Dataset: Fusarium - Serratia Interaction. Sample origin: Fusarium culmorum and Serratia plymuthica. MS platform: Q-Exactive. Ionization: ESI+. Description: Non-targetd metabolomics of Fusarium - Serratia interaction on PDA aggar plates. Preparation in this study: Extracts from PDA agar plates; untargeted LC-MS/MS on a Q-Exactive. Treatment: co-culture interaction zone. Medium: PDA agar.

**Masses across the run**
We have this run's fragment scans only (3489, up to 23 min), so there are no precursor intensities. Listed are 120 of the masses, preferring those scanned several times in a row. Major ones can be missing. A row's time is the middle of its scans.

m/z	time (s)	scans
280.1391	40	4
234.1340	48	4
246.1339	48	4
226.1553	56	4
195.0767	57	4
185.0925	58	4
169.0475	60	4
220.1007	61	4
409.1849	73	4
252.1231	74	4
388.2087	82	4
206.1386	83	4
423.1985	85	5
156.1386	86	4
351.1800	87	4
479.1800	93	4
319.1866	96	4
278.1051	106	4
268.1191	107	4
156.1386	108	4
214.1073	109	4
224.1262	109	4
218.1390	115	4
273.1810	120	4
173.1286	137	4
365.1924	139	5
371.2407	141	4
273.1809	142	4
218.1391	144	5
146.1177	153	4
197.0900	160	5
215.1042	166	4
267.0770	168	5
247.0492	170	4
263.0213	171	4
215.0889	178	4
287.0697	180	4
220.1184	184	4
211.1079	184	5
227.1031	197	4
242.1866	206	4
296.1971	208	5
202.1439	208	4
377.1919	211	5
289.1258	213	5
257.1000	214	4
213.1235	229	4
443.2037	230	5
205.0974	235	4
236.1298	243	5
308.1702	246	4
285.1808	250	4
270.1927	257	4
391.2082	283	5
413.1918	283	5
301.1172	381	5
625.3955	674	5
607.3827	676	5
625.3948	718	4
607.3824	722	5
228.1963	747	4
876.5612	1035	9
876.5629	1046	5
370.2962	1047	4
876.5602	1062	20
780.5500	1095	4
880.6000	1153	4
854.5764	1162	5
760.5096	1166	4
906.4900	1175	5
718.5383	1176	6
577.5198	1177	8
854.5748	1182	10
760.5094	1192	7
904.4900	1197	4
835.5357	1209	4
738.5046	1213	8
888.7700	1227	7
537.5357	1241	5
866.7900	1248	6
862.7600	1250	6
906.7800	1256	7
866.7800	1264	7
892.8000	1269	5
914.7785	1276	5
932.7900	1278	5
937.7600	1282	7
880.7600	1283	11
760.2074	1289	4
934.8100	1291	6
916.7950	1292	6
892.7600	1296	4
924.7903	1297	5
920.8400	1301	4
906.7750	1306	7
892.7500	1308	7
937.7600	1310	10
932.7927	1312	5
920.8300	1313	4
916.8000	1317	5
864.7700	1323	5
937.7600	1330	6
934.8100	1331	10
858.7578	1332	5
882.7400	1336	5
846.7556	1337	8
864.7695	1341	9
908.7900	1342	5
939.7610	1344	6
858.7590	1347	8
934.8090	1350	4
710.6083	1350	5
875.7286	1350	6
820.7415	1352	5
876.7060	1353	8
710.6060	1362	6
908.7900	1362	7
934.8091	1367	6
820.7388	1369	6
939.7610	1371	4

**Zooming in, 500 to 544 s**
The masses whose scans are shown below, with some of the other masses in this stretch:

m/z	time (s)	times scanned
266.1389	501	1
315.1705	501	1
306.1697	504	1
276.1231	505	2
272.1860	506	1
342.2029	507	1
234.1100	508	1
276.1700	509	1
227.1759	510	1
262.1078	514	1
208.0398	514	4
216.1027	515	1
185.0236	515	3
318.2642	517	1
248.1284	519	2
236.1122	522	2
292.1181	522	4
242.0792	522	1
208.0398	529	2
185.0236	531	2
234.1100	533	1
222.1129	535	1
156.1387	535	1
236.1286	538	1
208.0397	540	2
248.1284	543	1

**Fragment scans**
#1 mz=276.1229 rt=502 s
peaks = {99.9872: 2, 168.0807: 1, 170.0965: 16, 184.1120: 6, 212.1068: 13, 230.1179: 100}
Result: The ion is C15H18NO4+. (p = 0.99)

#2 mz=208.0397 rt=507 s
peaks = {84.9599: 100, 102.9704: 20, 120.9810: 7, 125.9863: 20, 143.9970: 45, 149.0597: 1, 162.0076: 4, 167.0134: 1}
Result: Probably not a sample metabolite as such: calcium adduct ion, CaC7H10N3O2+. (p = 0.80)

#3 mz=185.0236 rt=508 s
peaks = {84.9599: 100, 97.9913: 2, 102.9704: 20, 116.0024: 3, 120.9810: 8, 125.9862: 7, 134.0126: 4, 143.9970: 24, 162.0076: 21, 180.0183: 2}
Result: Probably not a sample metabolite as such: calcium adduct ion, CaC5H9N2O3+. (p = 0.93)

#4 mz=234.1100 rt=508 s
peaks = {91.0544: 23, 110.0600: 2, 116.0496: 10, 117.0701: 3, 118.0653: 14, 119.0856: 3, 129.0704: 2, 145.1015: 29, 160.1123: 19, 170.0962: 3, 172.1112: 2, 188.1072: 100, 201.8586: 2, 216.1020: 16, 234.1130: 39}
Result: C13H16NO3+; most likely C13H15NO3 as [M+H]+. No structure assigned. (p = 0.82)

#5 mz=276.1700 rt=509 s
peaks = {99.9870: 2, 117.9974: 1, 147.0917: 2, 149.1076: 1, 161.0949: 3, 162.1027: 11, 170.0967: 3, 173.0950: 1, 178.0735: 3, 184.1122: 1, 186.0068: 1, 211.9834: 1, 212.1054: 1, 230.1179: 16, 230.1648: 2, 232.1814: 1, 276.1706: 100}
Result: Neutral losses: CH2O2 to 230.1648. Small ions: 170.0967 C12H12N+, 147.0917 C9H11N2+. Formula candidates: C15H22N3O2+ 0.80. If right, neutral C15H21N3O2, [M+H]+.

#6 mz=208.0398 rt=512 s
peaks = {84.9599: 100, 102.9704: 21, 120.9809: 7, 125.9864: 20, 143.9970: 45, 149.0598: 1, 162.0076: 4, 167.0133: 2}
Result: Probably not a sample metabolite as such: calcium adduct ion, CaC7H10N3O2+. (p = 0.80)

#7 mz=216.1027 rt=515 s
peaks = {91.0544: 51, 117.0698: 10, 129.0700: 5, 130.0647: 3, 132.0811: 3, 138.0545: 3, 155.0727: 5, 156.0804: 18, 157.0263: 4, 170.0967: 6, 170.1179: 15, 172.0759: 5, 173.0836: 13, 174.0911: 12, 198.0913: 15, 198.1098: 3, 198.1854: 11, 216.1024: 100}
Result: The ion is C13H14NO2+. (p = 0.99)

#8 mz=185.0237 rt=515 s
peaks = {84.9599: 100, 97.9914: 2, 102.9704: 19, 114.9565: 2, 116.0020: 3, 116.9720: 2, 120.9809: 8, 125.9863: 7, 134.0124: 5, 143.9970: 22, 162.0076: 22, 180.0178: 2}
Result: Probably not a sample metabolite as such: calcium adduct ion, CaC5H9N2O3+. (p = 0.93)

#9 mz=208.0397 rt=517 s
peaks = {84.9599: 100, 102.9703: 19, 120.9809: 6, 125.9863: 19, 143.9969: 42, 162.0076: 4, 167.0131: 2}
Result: Probably not a sample metabolite as such: calcium adduct ion, CaC7H10N3O2+. (p = 0.80)

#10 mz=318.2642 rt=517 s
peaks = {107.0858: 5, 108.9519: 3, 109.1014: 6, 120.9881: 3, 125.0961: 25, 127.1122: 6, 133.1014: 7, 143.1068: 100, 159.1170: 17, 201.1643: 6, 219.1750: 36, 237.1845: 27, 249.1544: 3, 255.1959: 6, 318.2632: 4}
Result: Tentative composition C17H36NO4+. (p = 0.70)

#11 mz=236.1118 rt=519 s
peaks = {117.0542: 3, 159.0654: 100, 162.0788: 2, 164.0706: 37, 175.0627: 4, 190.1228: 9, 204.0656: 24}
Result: Tentative composition C9H18NO6+. (p = 0.47)

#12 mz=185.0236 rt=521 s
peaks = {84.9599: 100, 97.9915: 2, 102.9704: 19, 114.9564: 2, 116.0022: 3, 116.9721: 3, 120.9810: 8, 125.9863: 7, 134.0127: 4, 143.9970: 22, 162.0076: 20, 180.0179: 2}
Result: Probably not a sample metabolite as such: calcium adduct ion, CaC5H9N2O3+. (p = 0.93)

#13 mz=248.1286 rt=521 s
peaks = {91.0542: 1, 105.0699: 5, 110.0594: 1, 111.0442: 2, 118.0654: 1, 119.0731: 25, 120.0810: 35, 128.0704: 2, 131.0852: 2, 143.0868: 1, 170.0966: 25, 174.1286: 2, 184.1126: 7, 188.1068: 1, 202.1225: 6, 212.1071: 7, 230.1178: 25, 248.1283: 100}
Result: The ion is C14H18NO3+. (p = 1.00)

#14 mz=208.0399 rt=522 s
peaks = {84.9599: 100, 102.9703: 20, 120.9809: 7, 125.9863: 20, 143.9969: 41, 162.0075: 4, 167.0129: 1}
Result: Probably not a sample metabolite as such: calcium adduct ion, CaC7H10N3O2+. (p = 0.80)

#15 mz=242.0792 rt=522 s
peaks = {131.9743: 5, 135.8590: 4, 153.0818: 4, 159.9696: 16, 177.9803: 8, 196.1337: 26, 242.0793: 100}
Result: The ion is C12H13NNaO3+. Another ion of the same compound would help confirm this.

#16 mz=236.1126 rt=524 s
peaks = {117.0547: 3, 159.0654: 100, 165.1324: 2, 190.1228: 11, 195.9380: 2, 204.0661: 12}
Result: Likely triacetin, CC(=O)OCC(COC(C)=O)OC(C)=O (C9H14O6, [M+NH4]+). This scan alone may not settle the call. (p = 0.79).
Structure candidates for C9H14O6 [M+NH4]+, most likely first:
- triacetin, CC(=O)OCC(COC(C)=O)OC(C)=O (0.79)
- something else (0.21)

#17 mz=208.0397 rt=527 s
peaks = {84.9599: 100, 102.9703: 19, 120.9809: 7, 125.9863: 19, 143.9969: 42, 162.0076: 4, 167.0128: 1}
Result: Probably not a sample metabolite as such: calcium adduct ion, CaC7H10N3O2+. (p = 0.80)

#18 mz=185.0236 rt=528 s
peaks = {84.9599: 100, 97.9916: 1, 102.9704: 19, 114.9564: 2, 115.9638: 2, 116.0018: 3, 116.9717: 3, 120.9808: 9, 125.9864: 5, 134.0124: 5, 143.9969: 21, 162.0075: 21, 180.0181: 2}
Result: Probably not a sample metabolite as such: calcium adduct ion, CaC5H9N2O3+. (p = 0.93)

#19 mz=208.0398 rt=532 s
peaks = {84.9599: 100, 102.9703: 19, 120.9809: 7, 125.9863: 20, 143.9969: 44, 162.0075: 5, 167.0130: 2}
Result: Probably not a sample metabolite as such: calcium adduct ion, CaC7H10N3O2+. (p = 0.80)

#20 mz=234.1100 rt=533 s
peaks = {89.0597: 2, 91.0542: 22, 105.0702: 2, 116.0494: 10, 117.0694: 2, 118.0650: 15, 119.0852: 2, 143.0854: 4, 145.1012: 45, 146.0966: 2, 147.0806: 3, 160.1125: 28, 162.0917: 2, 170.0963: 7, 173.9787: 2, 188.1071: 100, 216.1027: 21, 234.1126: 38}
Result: C13H16NO3+; most likely C13H15NO3 as [M+H]+. No structure assigned. (p = 0.82)

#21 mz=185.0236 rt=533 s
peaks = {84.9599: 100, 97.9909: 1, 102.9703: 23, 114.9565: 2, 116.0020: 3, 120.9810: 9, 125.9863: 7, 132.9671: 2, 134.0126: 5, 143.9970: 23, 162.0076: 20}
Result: Probably not a sample metabolite as such: calcium adduct ion, CaC5H9N2O3+. (p = 0.93)

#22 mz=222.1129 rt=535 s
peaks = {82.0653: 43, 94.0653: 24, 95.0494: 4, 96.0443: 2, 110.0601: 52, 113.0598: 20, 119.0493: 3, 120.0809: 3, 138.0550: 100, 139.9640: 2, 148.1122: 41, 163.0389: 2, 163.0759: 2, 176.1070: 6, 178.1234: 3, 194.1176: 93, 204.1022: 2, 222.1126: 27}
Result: C12H16NO3+; most likely C12H15NO3 as [M+H]+. No structure assigned. (p = 0.80).
Structure candidates for C12H15NO3 [M+H]+, most likely first:
- CCC(C)C1C(=O)OCc2ccc(C=O)n21 (0.29)
- Cc1ccc(C=O)n1C1C(=O)OC(C)C1C (in silico) (0.03)
- something else (0.68)

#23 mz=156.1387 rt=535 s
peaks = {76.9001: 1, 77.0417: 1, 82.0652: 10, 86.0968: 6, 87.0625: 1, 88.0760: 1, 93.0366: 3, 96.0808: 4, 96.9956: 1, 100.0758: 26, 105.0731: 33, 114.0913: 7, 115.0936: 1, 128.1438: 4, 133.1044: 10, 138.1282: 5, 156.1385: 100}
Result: Neutral losses: H2O to 138.1282, CO to 128.1438, C3H6 to 114.0913, C4H8 to 100.0758. C9H18NO+; most likely C9H17NO as [M+H]+. No structure assigned. (p = 0.75)

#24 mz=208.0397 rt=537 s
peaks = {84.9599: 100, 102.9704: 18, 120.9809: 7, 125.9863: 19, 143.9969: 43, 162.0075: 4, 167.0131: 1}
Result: Probably not a sample metabolite as such: calcium adduct ion, CaC7H10N3O2+. (p = 0.80)

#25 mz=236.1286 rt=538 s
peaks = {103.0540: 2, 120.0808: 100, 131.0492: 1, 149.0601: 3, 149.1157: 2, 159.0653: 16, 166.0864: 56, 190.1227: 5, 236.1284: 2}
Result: C13H18NO3+; most likely C13H17NO3 as [M+H]+. No structure assigned. (p = 0.89).
Structure candidates for C13H17NO3 [M+H]+, most likely first:
- 2-(2-methylpropanoylamino)-3-phenylpropanoic acid, CC(C)C(=O)NC(Cc1ccccc1)C(=O)O (0.11)
- Phe-C4:0, CCCC(=O)NC(Cc1ccccc1)C(=O)O (0.06)
- something else (0.83)

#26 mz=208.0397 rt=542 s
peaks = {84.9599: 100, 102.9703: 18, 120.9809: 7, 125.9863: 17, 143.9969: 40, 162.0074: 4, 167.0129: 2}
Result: Probably not a sample metabolite as such: calcium adduct ion, CaC7H10N3O2+. (p = 0.80)

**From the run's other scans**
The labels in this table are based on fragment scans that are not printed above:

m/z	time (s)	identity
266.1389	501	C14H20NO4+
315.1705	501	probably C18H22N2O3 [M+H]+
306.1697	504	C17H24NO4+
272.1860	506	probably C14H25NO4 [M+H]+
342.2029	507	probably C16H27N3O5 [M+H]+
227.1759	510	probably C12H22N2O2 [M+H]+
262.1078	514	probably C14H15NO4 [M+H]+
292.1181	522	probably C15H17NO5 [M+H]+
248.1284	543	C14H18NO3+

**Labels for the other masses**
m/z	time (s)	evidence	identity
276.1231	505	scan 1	C15H18NO4+
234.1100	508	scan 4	probably C13H15NO3 [M+H]+
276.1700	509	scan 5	unknown
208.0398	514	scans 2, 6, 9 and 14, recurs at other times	probably a calcium adduct ion (perhaps background, or a peak's tail)
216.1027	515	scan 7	C13H14NO2+
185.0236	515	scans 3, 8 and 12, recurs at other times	probably a calcium adduct ion (perhaps background, or a peak's tail)
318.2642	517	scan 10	tentatively C17H36NO4+
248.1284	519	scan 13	C14H18NO3+
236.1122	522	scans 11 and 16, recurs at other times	likely triacetin, C9H14O6 [M+NH4]+ (perhaps background, or a peak's tail)
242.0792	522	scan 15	probably C12H13NNaO3+
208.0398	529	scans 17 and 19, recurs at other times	probably a calcium adduct ion (perhaps background, or a peak's tail)
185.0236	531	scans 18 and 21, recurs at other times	probably a calcium adduct ion (perhaps background, or a peak's tail)
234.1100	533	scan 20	probably C13H15NO3 [M+H]+
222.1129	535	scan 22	probably C12H15NO3 [M+H]+
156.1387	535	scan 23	probably C9H17NO [M+H]+
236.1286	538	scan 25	probably C13H17NO3 [M+H]+
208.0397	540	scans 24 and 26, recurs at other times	probably a calcium adduct ion (perhaps background, or a peak's tail)